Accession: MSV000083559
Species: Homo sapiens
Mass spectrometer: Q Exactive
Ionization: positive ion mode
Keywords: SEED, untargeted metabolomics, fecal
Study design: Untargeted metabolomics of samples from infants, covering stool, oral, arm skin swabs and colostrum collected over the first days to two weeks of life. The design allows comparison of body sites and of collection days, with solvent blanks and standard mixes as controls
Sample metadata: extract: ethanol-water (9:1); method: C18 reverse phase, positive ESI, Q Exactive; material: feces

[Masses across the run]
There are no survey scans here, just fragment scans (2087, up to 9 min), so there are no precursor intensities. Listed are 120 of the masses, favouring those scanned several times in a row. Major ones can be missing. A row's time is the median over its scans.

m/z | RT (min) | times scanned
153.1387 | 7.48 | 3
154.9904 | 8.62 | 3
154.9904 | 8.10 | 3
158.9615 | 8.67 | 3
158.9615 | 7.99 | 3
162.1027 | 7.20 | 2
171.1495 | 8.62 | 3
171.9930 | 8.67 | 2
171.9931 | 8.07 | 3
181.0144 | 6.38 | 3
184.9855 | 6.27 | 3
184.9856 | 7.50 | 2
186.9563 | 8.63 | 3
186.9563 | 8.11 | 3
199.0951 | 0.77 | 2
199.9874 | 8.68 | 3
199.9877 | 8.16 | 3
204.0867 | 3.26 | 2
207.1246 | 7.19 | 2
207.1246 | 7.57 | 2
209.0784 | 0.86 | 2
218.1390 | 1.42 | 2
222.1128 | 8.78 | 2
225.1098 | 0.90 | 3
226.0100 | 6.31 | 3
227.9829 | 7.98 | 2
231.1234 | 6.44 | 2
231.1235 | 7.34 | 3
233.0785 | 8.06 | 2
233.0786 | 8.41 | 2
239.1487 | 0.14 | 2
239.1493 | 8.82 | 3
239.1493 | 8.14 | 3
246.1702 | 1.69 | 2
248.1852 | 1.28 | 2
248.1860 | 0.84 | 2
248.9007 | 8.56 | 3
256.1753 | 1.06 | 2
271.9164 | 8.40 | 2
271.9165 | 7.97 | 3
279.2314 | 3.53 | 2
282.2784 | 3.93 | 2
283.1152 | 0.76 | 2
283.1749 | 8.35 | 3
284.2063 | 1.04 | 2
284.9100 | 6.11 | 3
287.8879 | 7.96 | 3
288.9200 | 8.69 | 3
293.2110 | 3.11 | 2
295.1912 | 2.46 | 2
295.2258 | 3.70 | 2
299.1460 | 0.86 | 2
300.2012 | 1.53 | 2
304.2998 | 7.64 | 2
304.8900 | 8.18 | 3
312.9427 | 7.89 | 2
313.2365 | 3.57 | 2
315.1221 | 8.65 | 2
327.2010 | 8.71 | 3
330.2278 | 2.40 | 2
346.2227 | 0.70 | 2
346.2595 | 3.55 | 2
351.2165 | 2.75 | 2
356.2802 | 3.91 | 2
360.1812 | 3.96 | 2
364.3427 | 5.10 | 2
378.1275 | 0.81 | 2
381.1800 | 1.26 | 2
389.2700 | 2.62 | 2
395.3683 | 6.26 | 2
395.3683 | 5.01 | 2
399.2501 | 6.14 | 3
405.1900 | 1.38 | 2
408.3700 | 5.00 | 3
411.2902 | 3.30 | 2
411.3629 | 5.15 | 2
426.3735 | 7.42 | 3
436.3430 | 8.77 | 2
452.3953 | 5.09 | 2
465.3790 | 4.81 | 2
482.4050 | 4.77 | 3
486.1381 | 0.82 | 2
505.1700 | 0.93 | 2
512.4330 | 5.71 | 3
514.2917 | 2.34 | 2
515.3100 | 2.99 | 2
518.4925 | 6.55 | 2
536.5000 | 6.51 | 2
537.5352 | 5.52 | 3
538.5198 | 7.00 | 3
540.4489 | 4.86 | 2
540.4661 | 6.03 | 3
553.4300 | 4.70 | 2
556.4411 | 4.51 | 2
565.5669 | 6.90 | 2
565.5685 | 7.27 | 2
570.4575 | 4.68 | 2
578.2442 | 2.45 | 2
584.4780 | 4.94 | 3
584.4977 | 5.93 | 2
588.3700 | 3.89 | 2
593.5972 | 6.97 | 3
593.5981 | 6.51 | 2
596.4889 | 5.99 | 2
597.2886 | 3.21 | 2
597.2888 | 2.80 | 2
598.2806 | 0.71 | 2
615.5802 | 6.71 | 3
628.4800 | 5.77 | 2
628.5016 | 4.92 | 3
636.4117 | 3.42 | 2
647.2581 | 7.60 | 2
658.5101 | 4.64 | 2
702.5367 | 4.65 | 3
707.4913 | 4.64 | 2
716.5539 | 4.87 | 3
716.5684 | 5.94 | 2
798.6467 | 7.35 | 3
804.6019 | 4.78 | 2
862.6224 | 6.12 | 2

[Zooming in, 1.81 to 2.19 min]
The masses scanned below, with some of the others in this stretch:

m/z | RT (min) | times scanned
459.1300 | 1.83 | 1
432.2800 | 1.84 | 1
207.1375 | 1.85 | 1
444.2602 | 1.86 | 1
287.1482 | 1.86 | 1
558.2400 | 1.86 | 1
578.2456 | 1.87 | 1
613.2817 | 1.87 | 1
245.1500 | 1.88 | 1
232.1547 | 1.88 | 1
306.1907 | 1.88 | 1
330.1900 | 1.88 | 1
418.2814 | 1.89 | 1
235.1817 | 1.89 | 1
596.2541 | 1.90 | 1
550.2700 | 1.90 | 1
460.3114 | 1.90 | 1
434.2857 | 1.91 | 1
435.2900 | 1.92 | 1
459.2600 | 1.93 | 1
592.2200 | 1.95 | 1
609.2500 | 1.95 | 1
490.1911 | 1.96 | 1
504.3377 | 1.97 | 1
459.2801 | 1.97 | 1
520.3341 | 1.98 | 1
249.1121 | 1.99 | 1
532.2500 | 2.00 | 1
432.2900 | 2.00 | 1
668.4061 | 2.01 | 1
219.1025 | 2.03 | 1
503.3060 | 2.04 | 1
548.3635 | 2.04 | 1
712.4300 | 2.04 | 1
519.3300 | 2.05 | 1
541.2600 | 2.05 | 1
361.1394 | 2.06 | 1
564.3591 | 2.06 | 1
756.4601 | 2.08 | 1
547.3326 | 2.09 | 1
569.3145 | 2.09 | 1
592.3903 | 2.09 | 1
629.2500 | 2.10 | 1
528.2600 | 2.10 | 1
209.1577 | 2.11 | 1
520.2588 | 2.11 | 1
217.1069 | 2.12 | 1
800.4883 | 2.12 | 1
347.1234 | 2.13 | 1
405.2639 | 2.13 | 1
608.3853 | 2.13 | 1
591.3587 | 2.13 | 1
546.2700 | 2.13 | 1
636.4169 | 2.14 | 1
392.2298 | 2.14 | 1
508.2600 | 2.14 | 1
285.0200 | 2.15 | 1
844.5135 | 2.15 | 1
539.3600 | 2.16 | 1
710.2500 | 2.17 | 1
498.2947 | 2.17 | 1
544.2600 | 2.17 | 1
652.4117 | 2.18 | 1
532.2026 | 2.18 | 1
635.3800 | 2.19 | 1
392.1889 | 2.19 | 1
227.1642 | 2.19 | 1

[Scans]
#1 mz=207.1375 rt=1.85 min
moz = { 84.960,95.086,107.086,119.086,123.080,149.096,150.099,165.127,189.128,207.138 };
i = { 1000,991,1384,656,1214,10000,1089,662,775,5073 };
Composition C13H19O2+; not identified further. (p = 1.00).
Annotated peaks:
  207.138 precursor
  189.128 C13H17O+ loss of H2O
  165.127 C11H17O+ loss of C2H2O
  149.096 C10H13O+ loss of C3H6O
  123.080 C8H11O+ loss of C5H8O
  119.086 C9H11+ loss of C4H8O2
  107.086 C8H11+ loss of C5H8O2
  95.086 C7H11+ loss of C6H8O2

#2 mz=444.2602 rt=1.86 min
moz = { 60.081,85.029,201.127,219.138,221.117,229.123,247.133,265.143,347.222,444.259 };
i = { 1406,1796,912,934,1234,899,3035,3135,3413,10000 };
Best ion formula, uncertain: C22H38NO8+. A better scan would help confirm this. (p = 0.87).
Annotated peaks:
  444.259 precursor
  347.222 C21H31O4+
  265.143 C15H21O4+ loss of C7H17NO4
  229.123 C15H17O2+
  221.117 C13H17O3+
  219.138 C14H19O2+
  201.127 C14H17O+
  85.029 C4H5O2+

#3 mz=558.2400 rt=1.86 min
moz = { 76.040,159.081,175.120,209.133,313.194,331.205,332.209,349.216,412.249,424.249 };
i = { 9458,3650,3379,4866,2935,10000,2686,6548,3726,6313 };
Small ions: 76.040 C2H6NO2+.

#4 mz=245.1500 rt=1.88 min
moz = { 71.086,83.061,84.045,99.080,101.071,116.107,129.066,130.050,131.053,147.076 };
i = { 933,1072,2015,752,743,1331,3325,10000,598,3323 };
[M+H]+ of C11H20N2O4; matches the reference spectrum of CCCCCC(=O)NC(CCC(N)=O)C(=O)O.
Annotated peaks:
  147.076 C5H11N2O3+ (*NC(CCC(N)=O)C(=O)O)
  130.050 C5H8NO3+ (*C(CCC(N)=O)C(=O)O)
  129.066 C5H9N2O2+ loss of C6H12O2
  116.107 C6H14NO+ (*NC(=O)CCCCC)
  101.071 C4H9N2O+ loss of C7H12O3
  99.080 C6H11O+ (*C(=O)CCCCC)
  84.045 C4H6NO+ loss of C7H15NO3
  83.061 C4H7N2+ loss of C7H14O4
  71.086 C5H11+ (*CCCCC)

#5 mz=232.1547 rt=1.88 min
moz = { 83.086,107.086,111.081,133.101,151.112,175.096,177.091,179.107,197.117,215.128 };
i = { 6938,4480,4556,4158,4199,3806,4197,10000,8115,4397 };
Likely formula C11H18O4 ([M+NH4]+, ion C11H22NO4+). (p = 0.90).
Annotated peaks:
  215.128 C11H19O4+ loss of NH3
  197.117 C11H17O3+ loss of H2O + NH3
  179.107 C11H15O2+ loss of 2 H2O + NH3
  175.096 C8H15O4+ loss of C3H7N
  151.112 C10H15O+
  133.101 C10H13+
  111.081 C7H11O+ loss of C4H11NO3
  107.086 C8H11+
  83.086 C6H11+ loss of C5H11NO4

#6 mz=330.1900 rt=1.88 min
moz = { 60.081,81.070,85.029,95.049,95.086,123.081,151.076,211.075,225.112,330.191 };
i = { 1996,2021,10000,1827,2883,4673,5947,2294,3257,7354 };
acylcarnitine; CAR 9:2;O2; C16H27NO6; [M+H]+.
Annotated peaks:
  330.191 precursor
  225.112 C12H17O4+ loss of C4H11NO2
  151.076 C9H11O2+ loss of C7H17NO4
  123.081 C8H11O+
  95.086 C7H11+
  95.049 C6H7O+
  85.029 C4H5O2+
  81.070 C6H9+
  60.081 C3H10N+

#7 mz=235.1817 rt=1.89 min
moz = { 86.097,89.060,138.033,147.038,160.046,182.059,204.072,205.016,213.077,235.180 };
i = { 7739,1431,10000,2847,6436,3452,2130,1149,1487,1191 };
Composition C14H23N2O+; not identified further. A better scan would help confirm this. Some main peaks are unassigned, so the spectrum may be mixed.

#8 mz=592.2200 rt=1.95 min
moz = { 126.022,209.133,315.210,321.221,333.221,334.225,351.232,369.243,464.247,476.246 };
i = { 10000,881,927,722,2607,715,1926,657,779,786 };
Composition C26H42NO10S2+; not identified further. (p = 0.95). Likely class: Steroids and steroid derivatives.
Annotated peaks:
  369.243 C24H33O3+
  351.232 C24H31O2+
  333.221 C24H29O+
  321.221 C23H29O+
  315.210 C24H27+
  209.133 C16H17+
  126.022 C2H8NO3S+

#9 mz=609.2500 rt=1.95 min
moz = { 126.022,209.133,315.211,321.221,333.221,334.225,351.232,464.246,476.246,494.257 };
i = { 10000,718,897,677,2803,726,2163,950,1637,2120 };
Likely formula C26H41NO10S2 ([M+NH4]+, ion C26H45N2O10S2+). (p = 0.93). Likely class: Steroids and steroid derivatives.
Annotated peaks:
  476.246 C22H38NO10+ loss of C4H7NS2
  126.022 C2H8NO3S+

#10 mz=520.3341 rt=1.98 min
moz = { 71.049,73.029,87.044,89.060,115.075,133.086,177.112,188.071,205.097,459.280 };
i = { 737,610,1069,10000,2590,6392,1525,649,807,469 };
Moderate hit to undecaethylene glycol, OCCOCCOCCOCCOCCOCCOCCOCCOCCOCCOCCO; C22H46O12 as [M+NH4]+. The formula is firmer than the structure.
Annotated peaks:
  177.112 C8H17O4+
  133.086 C6H13O3+
  89.060 C4H9O2+
  87.044 C4H7O2+

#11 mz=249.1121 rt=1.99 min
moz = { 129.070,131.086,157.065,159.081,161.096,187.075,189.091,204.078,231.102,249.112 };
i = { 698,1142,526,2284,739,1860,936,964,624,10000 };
Composition C14H17O4+; not identified further. (p = 1.00).
Annotated peaks:
  249.112 precursor
  231.102 C14H15O3+ loss of H2O
  204.078 C12H12O3+•
  189.091 C12H13O2+ loss of C2H4O2
  187.075 C12H11O2+ loss of C2H6O2
  161.096 C11H13O+ loss of C3H4O3
  159.081 C11H11O+ loss of C3H6O3
  157.065 C11H9O+ loss of C3H8O3
  131.086 C10H11+ loss of C4H6O4
  129.070 C10H9+ loss of C4H8O4

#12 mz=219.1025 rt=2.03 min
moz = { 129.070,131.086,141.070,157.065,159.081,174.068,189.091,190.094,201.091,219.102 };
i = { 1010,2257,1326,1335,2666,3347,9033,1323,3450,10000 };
Composition C13H15O3+; not identified further. (p = 1.00).
Annotated peaks:
  219.102 precursor
  201.091 C13H13O2+ loss of H2O
  189.091 C12H13O2+ loss of CH2O
  174.068 C11H10O2+•
  159.081 C11H11O+ loss of C2H4O2
  157.065 C11H9O+ loss of C2H6O2
  141.070 C11H9+ loss of C2H6O3
  131.086 C10H11+ loss of C3H4O3
  129.070 C10H9+ loss of C3H6O3

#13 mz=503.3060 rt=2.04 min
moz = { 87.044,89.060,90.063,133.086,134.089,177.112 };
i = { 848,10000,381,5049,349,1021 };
Appears at about the same time as scan 10, and together they fit one molecule, C22H46O12, as [M+NH4]+ there and [M+H]+ here. undecaethylene glycol, C22H46O12, [M+H]+, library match (level 2). SMILES O(CCOCCOCCOCCO)CCOCCOCCOCCOCCOCCOCCO. Compound class: Organic oxygen compounds / Organooxygen compounds.
Annotated peaks:
  177.112 C8H17O4+ (*CCOCCOCCOCCO)
  133.086 C6H13O3+ (*CCOCCOCCO)
  89.060 C4H9O2+ (*CCOCCO)
  87.044 C4H7O2+

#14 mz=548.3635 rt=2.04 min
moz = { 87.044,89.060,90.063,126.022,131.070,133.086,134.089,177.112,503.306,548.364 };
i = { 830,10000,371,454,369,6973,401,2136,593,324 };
Likely formula C24H50O12 ([M+NH4]+, ion C24H54NO12+). (p = 0.94). Likely class: Organooxygen compounds.
Annotated peaks:
  548.364 precursor
  503.306 C22H47O12+ loss of C2H7N
  177.112 C8H17O4+
  133.086 C6H13O3+
  89.060 C4H9O2+
  87.044 C4H7O2+
Chance of each structure for C24H50O12 [M+NH4]+:
  CCOCCOCCOCCOCCOCCOCCOCCOCCOCCOCCOCCO (in silico), p=0.13
  something else, p=0.87

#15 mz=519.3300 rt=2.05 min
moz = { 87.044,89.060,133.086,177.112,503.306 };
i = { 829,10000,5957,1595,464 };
Small ions: 89.060 C4H9O2+, 87.044 C4H7O2+. Tentative formulas, best first: C30H47O7+ 0.38; C28H48NaO7+ 0.19; C25H52KO8+ 0.14.

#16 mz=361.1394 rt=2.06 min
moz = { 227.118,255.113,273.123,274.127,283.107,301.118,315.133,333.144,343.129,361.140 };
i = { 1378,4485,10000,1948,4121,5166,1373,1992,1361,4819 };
Likely formula C18H20N2O6 ([M+H]+, ion C18H21N2O6+). (p = 0.96).
Annotated peaks:
  361.140 precursor
  343.129 C18H19N2O5+ loss of H2O
  333.144 C17H21N2O5+ loss of CO
  315.133 C17H19N2O4+ loss of CH2O2
  301.118 C16H17N2O4+ loss of C2H4O2
  283.107 C16H15N2O3+ loss of C2H6O3
  273.123 C15H17N2O3+ loss of C3H4O3
  255.113 C15H15N2O2+ loss of C3H6O4
  227.118 C14H15N2O+ loss of C4H6O5
Chance of each structure for C18H20N2O6 [M+H]+:
  CC1=C(CCC(=O)O)C(=Cc2[nH]c(C=O)c(C)c2CCC(=O)O)NC1=O (in silico), p=0.09
  Cc1c(-c2[nH]c(C=O)c(CCC(=O)O)c2C)[nH]c(C=O)c1CCC(=O)O (in silico), p=0.03
  Cc1c(C=O)[nH]c(-c2[nH]c(C=O)c(C)c2CCC(=O)O)c1CCC(=O)O (in silico), p=0.03
  something else, p=0.85

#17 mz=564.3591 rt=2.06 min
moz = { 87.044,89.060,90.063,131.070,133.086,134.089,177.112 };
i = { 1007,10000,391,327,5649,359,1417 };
C24H50O13, seen as [M+NH4]+. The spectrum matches dodecaethylene glycol, OCCOCCOCCOCCOCCOCCOCCOCCOCCOCCOCCOCCO (MSI level 2).
Annotated peaks:
  177.112 C8H17O4+ (*CCOCCOCCOCCO)
  133.086 C6H13O3+ (*CCOCCOCCO)
  131.070 C6H11O3+
  89.060 C4H9O2+ (*CCOCCO)
  87.044 C4H7O2+

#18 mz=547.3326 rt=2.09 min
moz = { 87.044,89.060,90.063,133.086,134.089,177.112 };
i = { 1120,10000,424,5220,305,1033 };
Elutes with scan 17, and together they fit one molecule, C24H50O13, as [M+NH4]+ there and [M+H]+ here. Likely dodecaethylene glycol, OCCOCCOCCOCCOCCOCCOCCOCCOCCOCCOCCOCCO (C24H50O13, [M+H]+). (p = 0.84). Likely class: Organooxygen compounds.
Annotated peaks:
  177.112 C8H17O4+ (*CCOCCOCCOCCO)
  133.086 C6H13O3+ (*CCOCCOCCO)
  89.060 C4H9O2+ (*CCOCCO)
  87.044 C4H7O2+
Chance of each structure for C24H50O13 [M+H]+:
  dodecaethylene glycol, OCCOCCOCCOCCOCCOCCOCCOCCOCCOCCOCCOCCO, p=0.84
  something else, p=0.16

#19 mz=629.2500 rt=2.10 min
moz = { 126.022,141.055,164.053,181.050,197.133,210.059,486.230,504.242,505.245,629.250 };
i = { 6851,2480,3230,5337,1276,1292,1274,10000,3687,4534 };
No confident match or formula.

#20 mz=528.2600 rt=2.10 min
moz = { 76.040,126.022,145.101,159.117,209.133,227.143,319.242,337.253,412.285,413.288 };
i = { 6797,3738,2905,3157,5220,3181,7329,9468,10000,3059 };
Composition C26H42NO8S+; not identified further. (p = 1.00). Likely class: Steroids and steroid derivatives.
Annotated peaks:
  337.253 C24H33O+
  319.242 C24H31+
  227.143 C16H19O+
  209.133 C16H17+
  159.117 C12H15+
  145.101 C11H13+
  126.022 C2H8NO3S+
  76.040 C2H6NO2+

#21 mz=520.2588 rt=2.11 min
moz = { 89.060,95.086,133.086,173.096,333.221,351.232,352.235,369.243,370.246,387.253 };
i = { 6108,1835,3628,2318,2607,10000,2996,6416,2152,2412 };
Small ions: 95.086 C7H11+, 89.060 C4H9O2+.

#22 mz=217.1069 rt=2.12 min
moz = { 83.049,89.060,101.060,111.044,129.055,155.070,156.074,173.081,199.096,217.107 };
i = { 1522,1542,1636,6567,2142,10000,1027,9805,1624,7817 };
[M+H]+ of C10H16O5; best candidate, uncertain: Lactone G (AA-DEG), O=C1CCCCC(=O)OCCOCCO1. (p = 0.62).
Annotated peaks:
  217.107 precursor
  199.096 C10H15O4+ loss of H2O
  173.081 C8H13O4+ loss of C2H4O
  155.070 C8H11O3+ loss of C2H6O2
  129.055 C6H9O3+ loss of C4H8O2
  111.044 C6H7O2+ loss of C4H10O3
  101.060 C5H9O2+ loss of C5H8O3
  89.060 C4H9O2+ loss of C6H8O3
  83.049 C5H7O+ loss of C5H10O4
Chance of each structure for C10H16O5 [M+H]+:
  Lactone G (AA-DEG), O=C1CCCCC(=O)OCCOCCO1, p=0.62
  something else, p=0.38

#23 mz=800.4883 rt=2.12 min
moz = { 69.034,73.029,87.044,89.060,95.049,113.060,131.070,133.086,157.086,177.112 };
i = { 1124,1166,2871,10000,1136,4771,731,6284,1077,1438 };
Small ions: 89.060 C4H9O2+, 87.044 C4H7O2+, 73.029 C3H5O2+, 69.034 C4H5O+.

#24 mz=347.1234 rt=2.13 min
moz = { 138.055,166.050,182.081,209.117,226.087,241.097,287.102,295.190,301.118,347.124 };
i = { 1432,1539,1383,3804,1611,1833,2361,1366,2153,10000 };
Best ion formula, uncertain: C17H19N2O6+. A better scan would help confirm this. (p = 0.86).
Annotated peaks:
  347.124 precursor
  301.118 C16H17N2O4+ loss of CH2O2
  287.102 C15H15N2O4+ loss of C2H4O2
  241.097 C14H13N2O2+ loss of C3H6O4
  226.087 C14H12NO2+ loss of C3H7NO4
  182.081 C9H12NO3+ loss of C8H7NO3
  166.050 C8H8NO3+ loss of C9H11NO3
  138.055 C7H8NO2+

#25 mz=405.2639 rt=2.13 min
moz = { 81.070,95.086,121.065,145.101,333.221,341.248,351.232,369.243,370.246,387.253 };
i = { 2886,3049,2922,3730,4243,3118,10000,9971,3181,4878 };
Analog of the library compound (CC(CCC(=O)O)C1CCC2C3C(=O)C(O)C4CC(O)CCC4(C)C3CCC12C); mass difference -2.0157, -H2. 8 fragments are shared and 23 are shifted. So [M+H]+ of C24H36O5. The formula is firmer than the structure.
Annotated peaks:
  387.253 C24H35O4+ loss of H2O
  369.243 C24H33O3+ loss of 2 H2O
  351.232 C24H31O2+ loss of 3 H2O
  341.248 C23H33O2+ loss of CH2O2 + H2O
  333.221 C24H29O+
  145.101 C11H13+
  121.065 C8H9O+
  95.086 C7H11+
  81.070 C6H9+

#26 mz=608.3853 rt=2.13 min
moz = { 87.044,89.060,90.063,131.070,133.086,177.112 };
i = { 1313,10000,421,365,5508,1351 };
Level 3: C26H54O14 | [M+NH4]+ | HO-PEG13-OH or isomer | OCCOCCOCCOCCOCCOCCOCCOCCOCCOCCOCCOCCOCCO.
Annotated peaks:
  177.112 C8H17O4+
  133.086 C6H13O3+
  89.060 C4H9O2+
  87.044 C4H7O2+

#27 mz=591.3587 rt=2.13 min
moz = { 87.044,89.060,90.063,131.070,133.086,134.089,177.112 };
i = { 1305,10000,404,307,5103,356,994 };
Appears at about the same time as scan 26, and together they fit one molecule, C26H54O14, as [M+NH4]+ there and [M+H]+ here. [M+H]+ of HO-PEG13-OH (C26H54O14); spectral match. OCCOCCOCCOCCOCCOCCOCCOCCOCCOCCOCCOCCOCCO.
Annotated peaks:
  177.112 C8H17O4+ (*CCOCCOCCOCCO)
  133.086 C6H13O3+ (*CCOCCOCCO)
  131.070 C6H11O3+
  89.060 C4H9O2+ (*CCOCCO)
  87.044 C4H7O2+

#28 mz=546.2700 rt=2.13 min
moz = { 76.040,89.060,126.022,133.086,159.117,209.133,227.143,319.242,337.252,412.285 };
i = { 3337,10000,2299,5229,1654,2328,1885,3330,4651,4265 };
[M+H]+ of C26H43NO9S; a weak lead is CC(CCC(=O)NCC(=O)O)C1CCC2C3C(O)CC4CC(OS(=O)(=O)O)CCC4(C)C3CC(O)C12C or something close to it. (p = 0.51). Likely class: Steroids and steroid derivatives.
Annotated peaks:
  337.252 C24H33O+
  319.242 C24H31+
  227.143 C16H19O+
  209.133 C16H17+
  159.117 C12H15+
  133.086 C6H13O3+
  126.022 C2H8NO3S+
  89.060 C4H9O2+
  76.040 C2H6NO2+
Chance of each structure for C26H43NO9S [M+H]+:
  CC(CCC(=O)NCC(=O)O)C1CCC2C3C(O)CC4CC(OS(=O)(=O)O)CCC4(C)C3CC(O)C12C, p=0.07
  CC(CCC(=O)NCC(=O)O)C1CCC2C3C(OS(=O)(=O)O)CC4CC(O)CCC4(C)C3CC(O)C12C, p=0.04
  something else, p=0.89

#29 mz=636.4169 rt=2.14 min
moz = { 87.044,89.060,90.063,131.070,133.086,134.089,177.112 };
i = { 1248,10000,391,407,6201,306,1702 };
Likely formula C28H58O14 ([M+NH4]+, ion C28H62NO14+). (p = 0.94). Likely class: Organooxygen compounds.
Annotated peaks:
  177.112 C8H17O4+
  133.086 C6H13O3+
  131.070 C6H11O3+
  89.060 C4H9O2+
  87.044 C4H7O2+
Chance of each structure for C28H58O14 [M+NH4]+:
  CCOCCOCCOCCOCCOCCOCCOCCOCCOCCOCCOCCOCCOCCO, p=0.19
  OCCOCCOCCOCCOCCOCCOCCCCOCCOCCOCCOCCOCCOCCO (in silico), p=0.13
  something else, p=0.68

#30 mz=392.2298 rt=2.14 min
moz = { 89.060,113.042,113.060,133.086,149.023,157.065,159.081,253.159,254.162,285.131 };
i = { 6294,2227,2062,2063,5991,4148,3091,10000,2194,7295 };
Small ions: 89.060 C4H9O2+.

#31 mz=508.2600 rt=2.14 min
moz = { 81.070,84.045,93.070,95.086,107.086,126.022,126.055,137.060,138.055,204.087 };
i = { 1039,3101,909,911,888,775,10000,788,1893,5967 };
Small ions: 107.086 C8H11+, 95.086 C7H11+, 93.070 C7H9+, 84.045 C4H6NO+, 81.070 C6H9+.

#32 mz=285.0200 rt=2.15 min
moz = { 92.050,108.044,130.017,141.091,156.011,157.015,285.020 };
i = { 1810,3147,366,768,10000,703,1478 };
[M+H]+, C10H9ClN4O2S, Nc1ccc(S(=O)(=O)Nc2ccc(Cl)nn2)cc1, Sulfachloropyridazine [level 2] Could also be Sulfaclozine (Nc1ccc(S(=O)(=O)Nc2cncc(Cl)n2)cc1).
Annotated peaks:
  285.020 precursor
  156.011 C6H6NO2S+ loss of C4H4ClN3
  130.017 C4H5ClN3+ loss of C6H5NO2S
  108.044 C6H6NO+ loss of C4H4ClN3OS
  92.050 C6H6N+ loss of C4H4ClN3O2S

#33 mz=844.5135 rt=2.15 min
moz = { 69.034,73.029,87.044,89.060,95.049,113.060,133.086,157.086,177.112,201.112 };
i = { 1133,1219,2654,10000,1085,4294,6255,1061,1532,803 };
Small ions: 89.060 C4H9O2+, 87.044 C4H7O2+, 73.029 C3H5O2+, 69.034 C4H5O+.

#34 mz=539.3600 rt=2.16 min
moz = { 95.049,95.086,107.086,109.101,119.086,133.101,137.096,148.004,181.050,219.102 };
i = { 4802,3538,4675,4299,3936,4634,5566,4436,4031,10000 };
Small ions: 133.101 C10H13+, 119.086 C9H11+, 109.101 C8H13+, 107.086 C8H11+, 95.086 C7H11+. Tentative formulas, best first: C30H51O8+ 0.18. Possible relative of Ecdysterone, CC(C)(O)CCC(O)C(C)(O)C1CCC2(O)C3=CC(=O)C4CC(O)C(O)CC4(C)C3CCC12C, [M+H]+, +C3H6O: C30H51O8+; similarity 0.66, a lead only.

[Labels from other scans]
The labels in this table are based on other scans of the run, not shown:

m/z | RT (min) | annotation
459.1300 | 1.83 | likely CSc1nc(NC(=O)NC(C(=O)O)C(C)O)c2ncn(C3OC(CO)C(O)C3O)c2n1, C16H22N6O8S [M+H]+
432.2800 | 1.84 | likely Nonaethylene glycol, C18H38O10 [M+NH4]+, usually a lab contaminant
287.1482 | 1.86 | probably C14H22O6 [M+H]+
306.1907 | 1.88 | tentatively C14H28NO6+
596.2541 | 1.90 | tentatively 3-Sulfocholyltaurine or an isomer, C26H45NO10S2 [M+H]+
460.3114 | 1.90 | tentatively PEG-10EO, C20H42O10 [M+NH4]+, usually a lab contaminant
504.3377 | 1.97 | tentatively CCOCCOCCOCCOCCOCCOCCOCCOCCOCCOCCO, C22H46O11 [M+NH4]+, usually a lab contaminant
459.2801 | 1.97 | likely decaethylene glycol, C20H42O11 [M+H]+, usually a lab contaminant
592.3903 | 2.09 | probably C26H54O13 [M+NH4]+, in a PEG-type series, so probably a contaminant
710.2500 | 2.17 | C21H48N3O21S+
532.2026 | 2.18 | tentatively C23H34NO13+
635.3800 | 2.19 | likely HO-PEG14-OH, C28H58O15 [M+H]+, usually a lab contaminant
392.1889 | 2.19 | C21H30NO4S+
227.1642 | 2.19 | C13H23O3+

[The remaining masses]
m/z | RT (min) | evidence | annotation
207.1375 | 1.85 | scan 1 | C13H19O2+
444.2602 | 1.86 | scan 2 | tentatively C22H38NO8+
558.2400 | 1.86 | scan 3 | unassigned
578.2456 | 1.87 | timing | probably [M+H-H2O]+ of the molecule that gives 596.2541 (tentatively 3-Sulfocholyltaurine or an isomer)
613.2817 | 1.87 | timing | probably [M+NH4]+ of the molecule that gives 596.2541 (tentatively 3-Sulfocholyltaurine or an isomer)
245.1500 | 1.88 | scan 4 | putatively CCCCCC(=O)NC(CCC(N)=O)C(=O)O, C11H20N2O4 [M+H]+
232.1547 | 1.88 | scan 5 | probably C11H18O4 [M+NH4]+
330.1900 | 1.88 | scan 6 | CAR 9:2;O2, C16H27NO6 [M+H]+
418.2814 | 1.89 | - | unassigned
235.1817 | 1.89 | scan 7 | probably C14H23N2O+ (the spectrum may be mixed)
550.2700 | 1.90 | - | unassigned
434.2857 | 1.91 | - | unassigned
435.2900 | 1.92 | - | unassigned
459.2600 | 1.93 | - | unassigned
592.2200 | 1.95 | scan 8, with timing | probably [M+H]+ of the molecule that gives 609.2500 (C26H41NO10S2)
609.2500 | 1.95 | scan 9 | probably C26H41NO10S2 [M+NH4]+
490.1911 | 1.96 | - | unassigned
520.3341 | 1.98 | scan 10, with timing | probably [M+NH4]+ of the molecule that gives 503.3060 (putatively undecaethylene glycol), usually a lab contaminant
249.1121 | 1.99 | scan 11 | C14H17O4+
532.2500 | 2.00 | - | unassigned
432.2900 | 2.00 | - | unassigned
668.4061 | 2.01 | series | likely a PEG-type polymer or detergent, one of a series with steps of C2H4O
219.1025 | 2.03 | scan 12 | C13H15O3+
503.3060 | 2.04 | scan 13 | putatively undecaethylene glycol, C22H46O12 [M+H]+, usually a lab contaminant
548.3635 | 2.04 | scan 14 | probably C24H50O12 [M+NH4]+, in a PEG-type series, so probably a contaminant
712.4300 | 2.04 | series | likely a PEG-type polymer or detergent, one of a series with steps of C2H4O
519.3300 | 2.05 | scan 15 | unassigned
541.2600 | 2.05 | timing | probably [M+K]+ of the molecule that gives 503.3060 (putatively undecaethylene glycol), usually a lab contaminant
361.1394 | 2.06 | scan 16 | probably C18H20N2O6 [M+H]+
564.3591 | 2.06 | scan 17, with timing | probably [M+NH4]+ of the molecule that gives 547.3326 (likely dodecaethylene glycol), usually a lab contaminant
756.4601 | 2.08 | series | likely a PEG-type polymer or detergent, one of a series with steps of C2H4O
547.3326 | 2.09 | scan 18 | likely dodecaethylene glycol, C24H50O13 [M+H]+, usually a lab contaminant
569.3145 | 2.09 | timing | probably [M+Na]+ of the molecule that gives 547.3326 (likely dodecaethylene glycol), usually a lab contaminant
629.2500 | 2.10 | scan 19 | unassigned
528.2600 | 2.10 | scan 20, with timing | probably [M+H-H2O]+ of the molecule that gives 546.2700 (C26H43NO9S)
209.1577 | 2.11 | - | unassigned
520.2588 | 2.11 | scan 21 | unassigned
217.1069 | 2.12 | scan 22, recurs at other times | tentatively Lactone G (AA-DEG), C10H16O5 [M+H]+, usually a lab contaminant (perhaps background, or a peak's tail)
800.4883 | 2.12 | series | likely a PEG-type polymer or detergent, one of a series with steps of C2H4O
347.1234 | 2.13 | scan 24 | tentatively C17H19N2O6+
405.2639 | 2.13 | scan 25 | probably C24H36O5 [M+H]+
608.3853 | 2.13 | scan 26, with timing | probably [M+NH4]+ of the molecule that gives 591.3587 (putatively HO-PEG13-OH), usually a lab contaminant
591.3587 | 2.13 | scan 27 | putatively HO-PEG13-OH, C26H54O14 [M+H]+, usually a lab contaminant
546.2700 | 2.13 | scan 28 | tentatively CC(CCC(=O)NCC(=O)O)C1CCC2C3C(O)CC4CC(OS(=O)(=O)O)CCC4(C)C3CC(O)C12C or an isomer, C26H43NO9S [M+H]+
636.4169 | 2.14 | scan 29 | probably C28H58O14 [M+NH4]+, in a PEG-type series, so probably a contaminant
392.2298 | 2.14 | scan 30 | unassigned
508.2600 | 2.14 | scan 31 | unassigned
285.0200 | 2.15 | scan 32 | putatively Sulfachloropyridazine or an isomer, C10H9ClN4O2S [M+H]+, often an added standard
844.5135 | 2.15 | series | likely a PEG-type polymer or detergent, one of a series with steps of C2H4O
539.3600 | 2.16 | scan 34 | unassigned
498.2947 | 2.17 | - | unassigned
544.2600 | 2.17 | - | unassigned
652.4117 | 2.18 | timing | probably [M+NH4]+ of the molecule that gives 635.3800 (likely HO-PEG14-OH), usually a lab contaminant

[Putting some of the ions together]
- At 1.90 min, 3 masses probably come from one molecule, tentatively 3-Sulfocholyltaurine or an isomer (C26H45NO10S2): 596.2541 [M+H]+, 613.2817 [M+NH4]+ and 578.2456 [M+H-H2O]+.
- At 1.95 min, 2 masses probably come from one molecule, C26H41NO10S2: 609.2500 [M+NH4]+ and 592.2200 [M+H]+.
- At 2.04 min, 3 masses probably come from one molecule, putatively undecaethylene glycol (C22H46O12), usually a lab contaminant: 503.3060 [M+H]+, 520.3341 [M+NH4]+ and 541.2600 [M+K]+.
- At 2.09 min, 3 masses probably come from one molecule, likely dodecaethylene glycol (C24H50O13), usually a lab contaminant: 547.3326 [M+H]+, 569.3145 [M+Na]+ and 564.3591 [M+NH4]+.
- At 2.13 min, 2 masses probably come from one molecule, putatively HO-PEG13-OH (C26H54O14), usually a lab contaminant: 591.3587 [M+H]+ and 608.3853 [M+NH4]+.
- At 2.13 min, 2 masses probably come from one molecule, tentatively CC(CCC(=O)NCC(=O)O)C1CCC2C3C(O)CC4CC(OS(=O)(=O)O)CCC4(C)C3CC(O)C12C or an isomer (C26H43NO9S): 546.2700 [M+H]+ and 528.2600 [M+H-H2O]+.
- At 2.19 min, 2 masses probably come from one molecule, likely HO-PEG14-OH (C28H58O15), usually a lab contaminant: 635.3800 [M+H]+ and 652.4117 [M+NH4]+.